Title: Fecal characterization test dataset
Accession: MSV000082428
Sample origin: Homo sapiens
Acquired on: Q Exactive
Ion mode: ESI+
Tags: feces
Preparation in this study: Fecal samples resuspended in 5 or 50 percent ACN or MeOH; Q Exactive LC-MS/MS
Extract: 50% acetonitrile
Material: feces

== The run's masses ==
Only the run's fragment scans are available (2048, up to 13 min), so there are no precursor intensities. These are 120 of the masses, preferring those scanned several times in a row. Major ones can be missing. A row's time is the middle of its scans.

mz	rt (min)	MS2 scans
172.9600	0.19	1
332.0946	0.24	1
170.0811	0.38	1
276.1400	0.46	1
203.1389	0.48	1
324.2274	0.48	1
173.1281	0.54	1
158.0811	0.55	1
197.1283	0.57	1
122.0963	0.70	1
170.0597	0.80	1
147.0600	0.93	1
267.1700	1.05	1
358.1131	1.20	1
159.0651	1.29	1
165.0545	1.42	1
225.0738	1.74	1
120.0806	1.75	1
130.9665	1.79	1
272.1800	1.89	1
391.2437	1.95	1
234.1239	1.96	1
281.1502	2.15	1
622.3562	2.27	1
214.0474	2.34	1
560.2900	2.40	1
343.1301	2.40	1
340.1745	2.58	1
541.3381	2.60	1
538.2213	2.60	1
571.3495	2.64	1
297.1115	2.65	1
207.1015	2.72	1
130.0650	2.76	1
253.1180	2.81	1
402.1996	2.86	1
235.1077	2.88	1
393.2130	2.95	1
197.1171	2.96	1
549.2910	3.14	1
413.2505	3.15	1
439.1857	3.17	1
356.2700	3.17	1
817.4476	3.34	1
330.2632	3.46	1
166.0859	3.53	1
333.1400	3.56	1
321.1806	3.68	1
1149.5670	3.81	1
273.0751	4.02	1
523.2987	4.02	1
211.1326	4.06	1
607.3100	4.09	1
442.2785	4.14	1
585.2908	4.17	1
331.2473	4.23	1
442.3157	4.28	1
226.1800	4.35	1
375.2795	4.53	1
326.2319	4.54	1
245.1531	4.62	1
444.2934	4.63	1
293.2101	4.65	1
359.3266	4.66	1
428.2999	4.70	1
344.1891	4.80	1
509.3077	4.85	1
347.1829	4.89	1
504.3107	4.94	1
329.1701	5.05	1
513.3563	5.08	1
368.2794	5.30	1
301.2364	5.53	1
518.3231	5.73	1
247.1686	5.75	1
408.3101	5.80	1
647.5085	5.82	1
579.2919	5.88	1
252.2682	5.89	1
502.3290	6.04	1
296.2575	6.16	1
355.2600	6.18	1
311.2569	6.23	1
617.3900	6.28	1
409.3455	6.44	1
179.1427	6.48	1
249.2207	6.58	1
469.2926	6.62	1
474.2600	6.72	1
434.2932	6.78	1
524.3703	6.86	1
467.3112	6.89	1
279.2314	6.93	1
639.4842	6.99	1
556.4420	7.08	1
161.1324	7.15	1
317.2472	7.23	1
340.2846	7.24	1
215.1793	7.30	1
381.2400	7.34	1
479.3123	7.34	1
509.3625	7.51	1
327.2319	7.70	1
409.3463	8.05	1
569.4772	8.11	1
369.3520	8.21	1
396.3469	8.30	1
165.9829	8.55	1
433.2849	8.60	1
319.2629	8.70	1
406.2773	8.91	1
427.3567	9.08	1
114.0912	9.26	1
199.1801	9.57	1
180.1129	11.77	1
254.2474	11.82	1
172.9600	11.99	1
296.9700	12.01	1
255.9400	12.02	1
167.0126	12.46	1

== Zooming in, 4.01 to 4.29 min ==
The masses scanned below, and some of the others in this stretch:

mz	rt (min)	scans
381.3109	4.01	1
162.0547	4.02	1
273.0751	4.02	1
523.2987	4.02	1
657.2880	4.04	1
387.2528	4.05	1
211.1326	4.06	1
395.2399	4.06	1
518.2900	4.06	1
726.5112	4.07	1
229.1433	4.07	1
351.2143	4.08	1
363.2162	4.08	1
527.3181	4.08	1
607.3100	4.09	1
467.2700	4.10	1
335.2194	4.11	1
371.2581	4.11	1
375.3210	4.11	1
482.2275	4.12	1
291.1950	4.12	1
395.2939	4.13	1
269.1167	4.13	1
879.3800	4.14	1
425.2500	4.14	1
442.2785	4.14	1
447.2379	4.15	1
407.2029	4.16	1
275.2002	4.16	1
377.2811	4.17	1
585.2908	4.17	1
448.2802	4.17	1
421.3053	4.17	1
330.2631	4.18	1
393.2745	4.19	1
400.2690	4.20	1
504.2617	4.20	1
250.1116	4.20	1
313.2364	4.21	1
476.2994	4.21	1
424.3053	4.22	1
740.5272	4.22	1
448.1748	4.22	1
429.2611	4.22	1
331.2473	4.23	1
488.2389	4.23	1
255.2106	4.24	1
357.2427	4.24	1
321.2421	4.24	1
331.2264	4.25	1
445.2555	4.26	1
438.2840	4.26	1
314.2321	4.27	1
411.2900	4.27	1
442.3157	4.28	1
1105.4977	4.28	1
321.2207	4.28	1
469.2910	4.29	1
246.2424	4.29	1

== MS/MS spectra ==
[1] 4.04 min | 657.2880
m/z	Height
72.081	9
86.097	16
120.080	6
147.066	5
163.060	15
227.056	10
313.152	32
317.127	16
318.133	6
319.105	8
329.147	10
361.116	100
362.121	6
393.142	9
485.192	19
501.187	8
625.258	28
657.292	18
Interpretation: C34H42N4NaO8+; most likely C34H42N4O8 as [M+Na]+. No structure assigned. Class: Tetrapyrroles and derivatives.
Fragment ions: 72.081 C4H10N+ | 86.097 C5H12N+ | 120.080 C8H10N+ | 163.060 C6H11O5+ | 313.152 C16H22N2NaO3+ | 317.127 C18H18N2NaO2+ | 318.133 C17H20NO5+ | 393.142 C20H22N2NaO5+ | 657.292 precursor
Structure candidates for C34H42N4O8 [M+Na]+, most likely first: 0.16 CCC1=C(C)C(Cc2[nH]c(C3c4[nH]c(CC5NC(=O)C(C)=C5CCO)c(C)c4C(=O)C3C(=O)OC)c(CCC(=O)O)c2C)NC1=O (in silico) | 0.84 other

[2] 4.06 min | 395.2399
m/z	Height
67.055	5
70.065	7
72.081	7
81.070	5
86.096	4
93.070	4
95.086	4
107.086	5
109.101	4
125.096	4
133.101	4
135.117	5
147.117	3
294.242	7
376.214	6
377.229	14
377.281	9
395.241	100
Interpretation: Precursor loses H2O to 377.229. Fragments with one fitting formula: 147.117 C11H15+, 135.117 C10H15+, 133.101 C10H13+, 125.096 C8H13O+, 109.101 C8H13+, 107.086 C8H11+, 95.086 C7H11+, 93.070 C7H9+, 86.096 C5H12N+, 81.070 C6H9+, 72.081 C4H10N+, 70.065 C4H8N+, 67.055 C5H7+.

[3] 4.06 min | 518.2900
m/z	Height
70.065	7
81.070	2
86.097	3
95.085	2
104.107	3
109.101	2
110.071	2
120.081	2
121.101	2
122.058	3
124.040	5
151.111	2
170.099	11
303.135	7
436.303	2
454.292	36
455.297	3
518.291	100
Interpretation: [M+Na]+ of C27H45NO5S; best candidate, uncertain: CC(CCC(=O)NCCS(C)=O)C1CCC2C3C(=O)CC4CC(O)CCC4(C)C3CC(O)C12C. Class: Steroids and steroid derivatives. This ion alone may not settle the call.
Fragment ions: 70.065 C4H8N+ | 81.070 C6H9+ | 86.097 C5H12N+ | 95.085 C7H11+ | 104.107 C5H14NO+ | 109.101 C8H13+ | 120.081 C8H10N+ | 121.101 C9H13+ | 122.058 C5H9NNaO+ | 124.040 C6H6NO2+ | 170.099 C9H16NS+ | 436.303 C23H43NNaO5+ loss of C4H2S | 454.292 C26H41NNaO4+ loss of CH4OS | 518.291 precursor

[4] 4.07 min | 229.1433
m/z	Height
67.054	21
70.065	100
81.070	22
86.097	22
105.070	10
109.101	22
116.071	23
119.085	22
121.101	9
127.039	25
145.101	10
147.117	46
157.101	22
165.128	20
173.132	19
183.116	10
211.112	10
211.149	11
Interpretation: Precursor loses CH2O2 + H2O to 165.128. Fragments with one fitting formula: 165.128 C11H17O+, 127.039 C6H7O3+, 121.101 C9H13+, 109.101 C8H13+, 86.097 C5H12N+, 81.070 C6H9+, 70.065 C4H8N+, 67.054 C5H7+.

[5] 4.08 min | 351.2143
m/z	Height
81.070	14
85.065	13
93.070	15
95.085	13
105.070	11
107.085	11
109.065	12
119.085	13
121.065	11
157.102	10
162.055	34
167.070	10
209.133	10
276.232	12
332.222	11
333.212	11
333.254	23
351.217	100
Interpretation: Fragments with one fitting formula: 157.102 C12H13+, 121.065 C8H9O+, 119.085 C9H11+, 109.065 C7H9O+, 107.085 C8H11+, 105.070 C8H9+, 95.085 C7H11+, 93.070 C7H9+, 85.065 C5H9O+, 81.070 C6H9+.

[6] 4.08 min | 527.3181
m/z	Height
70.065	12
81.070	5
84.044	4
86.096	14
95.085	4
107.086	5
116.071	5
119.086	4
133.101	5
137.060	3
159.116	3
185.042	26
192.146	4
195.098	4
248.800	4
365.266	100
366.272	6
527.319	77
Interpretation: Precursor loses C6H10O5 to 365.266. Fragments with one fitting formula: 86.096 C5H12N+, 70.065 C4H8N+.

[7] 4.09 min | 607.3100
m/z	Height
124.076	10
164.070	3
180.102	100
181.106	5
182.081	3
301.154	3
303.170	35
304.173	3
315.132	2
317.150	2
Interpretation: Ion formula probably C33H43N4O7+. Class: Tetrapyrroles and derivatives.
Fragment ions: 124.076 C7H10NO+ | 180.102 C10H14NO2+ | 303.170 C17H23N2O3+

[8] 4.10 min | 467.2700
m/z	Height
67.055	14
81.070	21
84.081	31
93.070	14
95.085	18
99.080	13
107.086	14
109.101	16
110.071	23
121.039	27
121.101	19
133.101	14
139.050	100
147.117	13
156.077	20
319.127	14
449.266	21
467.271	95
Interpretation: Fragments with one fitting formula: 156.077 C6H10N3O2+, 147.117 C11H15+, 139.050 C6H7N2O2+, 133.101 C10H13+, 121.101 C9H13+, 110.071 C5H8N3+, 109.101 C8H13+, 107.086 C8H11+, 99.080 C6H11O+, 95.085 C7H11+, 93.070 C7H9+, 84.081 C5H10N+, 81.070 C6H9+, 67.055 C5H7+.

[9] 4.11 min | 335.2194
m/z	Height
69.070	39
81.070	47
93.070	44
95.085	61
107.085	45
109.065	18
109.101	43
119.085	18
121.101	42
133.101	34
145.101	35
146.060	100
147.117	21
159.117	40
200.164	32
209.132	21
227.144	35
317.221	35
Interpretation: Ion formula probably C18H32NaO4+. This ion alone may not settle the call.
Fragment ions: 69.070 C5H9+ | 81.070 C6H9+ | 93.070 C7H9+ | 95.085 C7H11+ | 107.085 C8H11+ | 109.065 C7H9O+ | 109.101 C8H13+ | 119.085 C9H11+ | 121.101 C9H13+ | 133.101 C10H13+ | 145.101 C11H13+ | 147.117 C11H15+ | 159.117 C12H15+

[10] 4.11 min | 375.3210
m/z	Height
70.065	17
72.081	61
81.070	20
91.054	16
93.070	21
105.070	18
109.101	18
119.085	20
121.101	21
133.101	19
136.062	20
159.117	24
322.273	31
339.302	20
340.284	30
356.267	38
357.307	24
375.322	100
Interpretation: C20H43N2O4+; most likely C20H42N2O4 as [M+H]+. No structure assigned.
Fragment ions: 70.065 C4H8N+ | 72.081 C4H10N+ | 81.070 C6H9+ | 91.054 C7H7+ | 93.070 C7H9+ | 105.070 C8H9+ | 109.101 C8H13+ | 119.085 C9H11+ | 121.101 C9H13+ | 133.101 C10H13+ | 159.117 C12H15+ | 322.273 C20H36NO2+ loss of 2 H2O + NH3 | 339.302 C20H39N2O2+ loss of 2 H2O | 340.284 C20H38NO3+ loss of H2O + NH3 | 375.322 precursor
Structure candidates for C20H42N2O4 [M+H]+, most likely first: 0.17 NCCCCNC(=O)CCCCCCCC(O)C(O)CCCCCCO (in silico) | 0.83 other

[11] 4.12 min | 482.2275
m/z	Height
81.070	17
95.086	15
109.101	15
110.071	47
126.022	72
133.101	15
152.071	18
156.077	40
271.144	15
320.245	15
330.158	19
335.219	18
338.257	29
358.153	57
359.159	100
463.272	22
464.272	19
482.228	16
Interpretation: Ion formula probably C26H32N3O6+. Possibly formed in the source.
Fragment ions: 81.070 C6H9+ | 95.086 C7H11+ | 109.101 C8H13+ | 110.071 C5H8N3+ | 133.101 C10H13+ | 152.071 C8H10NO2+ | 156.077 C6H10N3O2+ | 271.144 C16H19N2O2+ | 330.158 C18H22N2O4+• | 358.153 C19H22N2O5+• | 359.159 C19H23N2O5+ | 482.228 precursor

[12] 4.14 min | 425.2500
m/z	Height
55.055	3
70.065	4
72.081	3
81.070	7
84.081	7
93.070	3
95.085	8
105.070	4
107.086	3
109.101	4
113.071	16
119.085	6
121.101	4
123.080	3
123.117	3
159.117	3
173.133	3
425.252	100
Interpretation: Fragments with one fitting formula: 159.117 C12H15+, 123.117 C9H15+, 121.101 C9H13+, 119.085 C9H11+, 113.071 C5H9N2O+, 109.101 C8H13+, 107.086 C8H11+, 105.070 C8H9+, 95.085 C7H11+, 93.070 C7H9+, 84.081 C5H10N+, 81.070 C6H9+, 72.081 C4H10N+, 70.065 C4H8N+, 55.055 C4H7+. Candidate ion formulas, none certain: C19H33N6O5+, score 0.22.

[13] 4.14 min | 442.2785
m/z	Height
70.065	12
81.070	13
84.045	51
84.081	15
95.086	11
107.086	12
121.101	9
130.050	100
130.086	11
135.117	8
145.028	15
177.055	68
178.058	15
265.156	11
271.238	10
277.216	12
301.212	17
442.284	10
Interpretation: Ion formula probably C23H40NO7+.
Fragment ions: 70.065 C4H8N+ | 81.070 C6H9+ | 84.045 C4H6NO+ | 84.081 C5H10N+ | 95.086 C7H11+ | 107.086 C8H11+ | 121.101 C9H13+ | 130.050 C5H8NO3+ | 130.086 C6H12NO2+ | 135.117 C10H15+ | 145.028 C9H5O2+ | 177.055 C10H9O3+ | 277.216 C18H29O2+ | 442.284 precursor

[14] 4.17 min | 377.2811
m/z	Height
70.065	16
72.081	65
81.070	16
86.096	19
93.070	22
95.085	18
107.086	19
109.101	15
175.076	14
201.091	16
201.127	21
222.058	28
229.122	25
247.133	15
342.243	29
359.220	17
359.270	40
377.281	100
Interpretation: Fragments with one fitting formula: 109.101 C8H13+, 107.086 C8H11+, 95.085 C7H11+, 93.070 C7H9+, 86.096 C5H12N+, 81.070 C6H9+, 72.081 C4H10N+, 70.065 C4H8N+.

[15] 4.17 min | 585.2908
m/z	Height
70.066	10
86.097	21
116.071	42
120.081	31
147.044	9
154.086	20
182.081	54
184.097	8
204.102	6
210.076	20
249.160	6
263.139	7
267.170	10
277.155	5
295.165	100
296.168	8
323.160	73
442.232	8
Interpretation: C30H41N4O8+; most likely C30H40N4O8 as [M+H]+. No structure assigned.
Fragment ions: 70.066 C4H8N+ | 86.097 C5H12N+ | 116.071 C5H10NO2+ | 120.081 C8H10N+ | 147.044 C9H7O2+ | 154.086 C8H12NO2+ | 182.081 C9H12NO3+ | 184.097 C9H14NO3+ | 204.102 C12H14NO2+ | 210.076 C10H12NO4+ | 249.160 C14H21N2O2+ | 263.139 C14H19N2O3+ | 267.170 C14H23N2O3+ | 277.155 C15H21N2O3+ | 295.165 C15H23N2O4+ | 323.160 C16H23N2O5+ | 442.232 C24H32N3O5+

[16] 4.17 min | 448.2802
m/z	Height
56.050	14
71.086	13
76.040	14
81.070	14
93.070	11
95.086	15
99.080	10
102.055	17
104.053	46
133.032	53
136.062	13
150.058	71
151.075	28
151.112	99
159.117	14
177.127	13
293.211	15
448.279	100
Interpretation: Fragments with one fitting formula: 159.117 C12H15+, 151.112 C10H15O+, 136.062 C5H6N5+, 102.055 C4H8NO2+, 99.080 C6H11O+, 95.086 C7H11+, 93.070 C7H9+, 81.070 C6H9+, 76.040 C2H6NO2+, 71.086 C5H11+, 56.050 C3H6N+.

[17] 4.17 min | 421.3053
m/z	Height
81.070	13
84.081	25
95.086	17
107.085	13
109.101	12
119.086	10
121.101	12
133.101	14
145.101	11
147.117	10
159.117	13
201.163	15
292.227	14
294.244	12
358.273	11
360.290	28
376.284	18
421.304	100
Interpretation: Ion formula probably C24H41N2O4+.
Fragment ions: 81.070 C6H9+ | 84.081 C5H10N+ | 95.086 C7H11+ | 107.085 C8H11+ | 109.101 C8H13+ | 119.086 C9H11+ | 121.101 C9H13+ | 133.101 C10H13+ | 145.101 C11H13+ | 147.117 C11H15+ | 159.117 C12H15+ | 201.163 C15H21+ | 292.227 C18H30NO2+ | 294.244 C18H32NO2+ | 358.273 C23H36NO2+ loss of CH5NO2 | 360.290 C23H38NO2+ loss of CH3NO2 | 376.284 C23H38NO3+ loss of CH3NO | 421.304 precursor

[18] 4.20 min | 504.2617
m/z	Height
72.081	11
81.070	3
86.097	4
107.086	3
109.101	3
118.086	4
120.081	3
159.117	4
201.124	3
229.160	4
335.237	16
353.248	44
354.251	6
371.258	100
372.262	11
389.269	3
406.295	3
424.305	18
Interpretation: C24H42NO8S+; most likely C24H38O8S as [M+NH4]+. No structure assigned.

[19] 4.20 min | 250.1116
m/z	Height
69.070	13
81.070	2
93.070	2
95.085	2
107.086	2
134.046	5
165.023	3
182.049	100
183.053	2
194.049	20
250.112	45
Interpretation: [M+H]+ of C11H15N5S; best candidate, uncertain: N-(3-methylbut-2-enyl)-2-methylsulfanyl-7H-purin-6-amine, CSc1nc(NCC=C(C)C)c2[nH]cnc2n1.
Fragment ions: 69.070 C5H9+ | 134.046 C5H4N5+ | 182.049 C6H8N5S+ loss of C5H8 | 194.049 C7H8N5S+ loss of C4H8 | 250.112 precursor
Structure candidates for C11H15N5S [M+H]+, most likely first: 0.61 N-(3-methylbut-2-enyl)-2-methylsulfanyl-7H-purin-6-amine, CSc1nc(NCC=C(C)C)c2[nH]cnc2n1 | 0.39 other

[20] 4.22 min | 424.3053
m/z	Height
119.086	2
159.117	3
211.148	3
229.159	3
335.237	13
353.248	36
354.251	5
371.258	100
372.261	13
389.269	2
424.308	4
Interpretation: [M+NH4]+ of C24H38O5; probably 3-Dehydrocholic acid, CC(CCC(=O)O)C1CCC2C3C(O)CC4CC(=O)CCC4(C)C3CC(O)C12C or a near isomer. Class: Steroids and steroid derivatives.
Fragment ions: 335.237 C24H31O+ | 353.248 C24H33O2+ | 371.258 C24H35O3+ loss of 2 H2O + NH3 | 424.308 precursor
Structure candidates for C24H38O5 [M+NH4]+, most likely first: 0.39 3-Dehydrocholic acid, CC(CCC(=O)O)C1CCC2C3C(O)CC4CC(=O)CCC4(C)C3CC(O)C12C | 0.61 other

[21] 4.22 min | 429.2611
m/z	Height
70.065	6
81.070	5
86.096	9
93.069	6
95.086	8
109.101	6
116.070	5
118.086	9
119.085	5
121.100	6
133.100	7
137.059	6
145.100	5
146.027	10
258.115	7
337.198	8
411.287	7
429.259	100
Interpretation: Comes out with scan 20, and the two masses fit one molecule, C24H38O5, as [M+NH4]+ there and [M+Na]+ here. Without that clue: Fragments with one fitting formula: 133.100 C10H13+, 119.085 C9H11+, 118.086 C5H12NO2+, 116.070 C5H10NO2+, 109.101 C8H13+, 95.086 C7H11+, 93.069 C7H9+, 86.096 C5H12N+, 81.070 C6H9+, 70.065 C4H8N+.

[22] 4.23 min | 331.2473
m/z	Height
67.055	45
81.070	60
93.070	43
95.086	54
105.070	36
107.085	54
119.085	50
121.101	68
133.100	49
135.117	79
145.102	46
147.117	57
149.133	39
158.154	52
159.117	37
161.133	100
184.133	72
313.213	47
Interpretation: A weak lead: FA 18:1;O3, C18H34O5, [M+H]+.
Fragment ions: 67.055 C5H7+ | 81.070 C6H9+ | 93.070 C7H9+ | 95.086 C7H11+ | 105.070 C8H9+ | 107.085 C8H11+ | 119.085 C9H11+ | 121.101 C9H13+ | 133.100 C10H13+ | 135.117 C10H15+ | 145.102 C11H13+ | 147.117 C11H15+ | 149.133 C11H17+ | 159.117 C12H15+ | 161.133 C12H17+

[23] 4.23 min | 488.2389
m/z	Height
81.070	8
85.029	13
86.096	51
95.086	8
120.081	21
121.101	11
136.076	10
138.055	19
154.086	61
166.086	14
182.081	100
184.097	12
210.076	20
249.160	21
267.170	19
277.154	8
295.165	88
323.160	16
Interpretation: Ion formula probably C25H34N3O7+.
Fragment ions: 81.070 C6H9+ | 85.029 C4H5O2+ | 86.096 C5H12N+ | 95.086 C7H11+ | 120.081 C8H10N+ | 121.101 C9H13+ | 136.076 C8H10NO+ | 138.055 C7H8NO2+ | 154.086 C8H12NO2+ | 166.086 C9H12NO2+ | 182.081 C9H12NO3+ | 184.097 C9H14NO3+ | 210.076 C10H12NO4+ | 249.160 C14H21N2O2+ | 267.170 C14H23N2O3+ | 277.154 C15H21N2O3+ | 295.165 C15H23N2O4+ | 323.160 C16H23N2O5+

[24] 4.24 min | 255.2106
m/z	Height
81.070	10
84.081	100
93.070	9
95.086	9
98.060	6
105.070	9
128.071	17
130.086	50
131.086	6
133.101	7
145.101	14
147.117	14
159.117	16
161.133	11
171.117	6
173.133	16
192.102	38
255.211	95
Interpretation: Fragments with one fitting formula: 173.133 C13H17+, 171.117 C13H15+, 161.133 C12H17+, 159.117 C12H15+, 147.117 C11H15+, 145.101 C11H13+, 133.101 C10H13+, 131.086 C10H11+, 105.070 C8H9+, 95.086 C7H11+, 93.070 C7H9+, 81.070 C6H9+.

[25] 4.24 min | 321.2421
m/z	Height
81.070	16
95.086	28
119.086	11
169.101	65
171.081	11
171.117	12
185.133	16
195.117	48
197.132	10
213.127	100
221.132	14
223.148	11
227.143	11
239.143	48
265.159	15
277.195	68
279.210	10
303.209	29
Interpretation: Ion formula probably C20H33O3+. Much of the strong signal is not assigned to this ion.

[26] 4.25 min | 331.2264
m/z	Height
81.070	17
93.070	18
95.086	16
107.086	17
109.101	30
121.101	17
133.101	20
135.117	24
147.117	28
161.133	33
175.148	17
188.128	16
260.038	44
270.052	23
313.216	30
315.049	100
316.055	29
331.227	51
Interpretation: Composition C21H31O3+; not identified further. Class: Steroids and steroid derivatives.
Fragment ions: 81.070 C6H9+ | 93.070 C7H9+ | 95.086 C7H11+ | 107.086 C8H11+ | 109.101 C8H13+ | 121.101 C9H13+ | 133.101 C10H13+ | 135.117 C10H15+ | 147.117 C11H15+ | 161.133 C12H17+ | 175.148 C13H19+ | 313.216 C21H29O2+ loss of H2O | 331.227 precursor

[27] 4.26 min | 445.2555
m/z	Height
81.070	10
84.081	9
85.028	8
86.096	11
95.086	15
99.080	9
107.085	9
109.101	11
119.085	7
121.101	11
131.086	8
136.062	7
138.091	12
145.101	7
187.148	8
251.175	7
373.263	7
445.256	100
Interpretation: Fragments with one fitting formula: 145.101 C11H13+, 138.091 C8H12NO+, 136.062 C5H6N5+, 131.086 C10H11+, 121.101 C9H13+, 119.085 C9H11+, 109.101 C8H13+, 107.085 C8H11+, 99.080 C6H11O+, 95.086 C7H11+, 86.096 C5H12N+, 85.028 C4H5O2+, 84.081 C5H10N+, 81.070 C6H9+. Candidate ion formulas, none certain: C22H33N6O4+, score 0.16.

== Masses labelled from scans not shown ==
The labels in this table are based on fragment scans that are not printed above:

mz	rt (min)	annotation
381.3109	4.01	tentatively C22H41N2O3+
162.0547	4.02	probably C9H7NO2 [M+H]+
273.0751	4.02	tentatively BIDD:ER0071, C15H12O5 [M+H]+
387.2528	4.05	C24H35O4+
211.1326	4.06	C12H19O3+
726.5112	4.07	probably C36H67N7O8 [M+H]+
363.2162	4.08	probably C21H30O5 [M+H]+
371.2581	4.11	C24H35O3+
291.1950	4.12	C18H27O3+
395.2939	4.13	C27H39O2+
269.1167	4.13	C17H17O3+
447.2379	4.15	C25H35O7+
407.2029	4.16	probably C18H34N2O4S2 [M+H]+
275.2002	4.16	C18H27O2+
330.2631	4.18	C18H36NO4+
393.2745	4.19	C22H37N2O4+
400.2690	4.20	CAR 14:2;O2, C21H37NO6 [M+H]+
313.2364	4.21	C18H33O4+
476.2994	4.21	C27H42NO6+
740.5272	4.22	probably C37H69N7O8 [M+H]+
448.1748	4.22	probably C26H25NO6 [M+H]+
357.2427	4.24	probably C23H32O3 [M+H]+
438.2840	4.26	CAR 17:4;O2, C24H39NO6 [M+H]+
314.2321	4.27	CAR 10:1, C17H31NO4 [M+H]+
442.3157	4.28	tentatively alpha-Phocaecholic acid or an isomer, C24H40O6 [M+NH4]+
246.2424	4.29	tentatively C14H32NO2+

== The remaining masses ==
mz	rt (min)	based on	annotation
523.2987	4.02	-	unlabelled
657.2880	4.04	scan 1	probably C34H42N4O8 [M+Na]+
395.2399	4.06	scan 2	unlabelled
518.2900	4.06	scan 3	tentatively CC(CCC(=O)NCCS(C)=O)C1CCC2C3C(=O)CC4CC(O)CCC4(C)C3CC(O)C12C, C27H45NO5S [M+Na]+
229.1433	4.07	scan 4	unlabelled
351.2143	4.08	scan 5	unlabelled
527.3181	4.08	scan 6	unlabelled
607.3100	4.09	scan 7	tentatively C33H43N4O7+
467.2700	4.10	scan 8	unlabelled
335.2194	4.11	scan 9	tentatively C18H32NaO4+
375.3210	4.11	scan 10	probably C20H42N2O4 [M+H]+
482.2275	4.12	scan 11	tentatively C26H32N3O6+
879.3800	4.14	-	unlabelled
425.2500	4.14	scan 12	unlabelled
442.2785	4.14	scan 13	tentatively C23H40NO7+
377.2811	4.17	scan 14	unlabelled
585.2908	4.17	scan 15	probably C30H40N4O8 [M+H]+
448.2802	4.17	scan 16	unlabelled
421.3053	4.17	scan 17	tentatively C24H41N2O4+
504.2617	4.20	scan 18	probably C24H38O8S [M+NH4]+
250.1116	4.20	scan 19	tentatively N-(3-methylbut-2-enyl)-2-methylsulfanyl-7H-purin-6-amine, C11H15N5S [M+H]+
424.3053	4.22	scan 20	likely 3-Dehydrocholic acid or an isomer, C24H38O5 [M+NH4]+
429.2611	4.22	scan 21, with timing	probably [M+Na]+ of the molecule that gives 424.3053 (likely 3-Dehydrocholic acid or an isomer)
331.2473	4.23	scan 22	tentatively FA 18:1;O3, C18H34O5 [M+H]+
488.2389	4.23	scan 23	tentatively C25H34N3O7+
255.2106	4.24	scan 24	unlabelled
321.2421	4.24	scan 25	tentatively C20H33O3+ (the spectrum may be mixed)
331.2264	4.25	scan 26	C21H31O3+
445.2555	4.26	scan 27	unlabelled
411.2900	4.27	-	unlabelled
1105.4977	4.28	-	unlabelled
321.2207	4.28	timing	probably [M+H-2H2O]+ of the molecule that gives 357.2427 (C23H32O3)
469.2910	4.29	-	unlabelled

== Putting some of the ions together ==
- At 4.22 min, 2 masses probably come from one molecule, likely 3-Dehydrocholic acid or an isomer (C24H38O5): 424.3053 [M+NH4]+ and 429.2611 [M+Na]+.
- At 4.24 min, 2 masses probably come from one molecule, C23H32O3: 357.2427 [M+H]+ and 321.2207 [M+H-2H2O]+.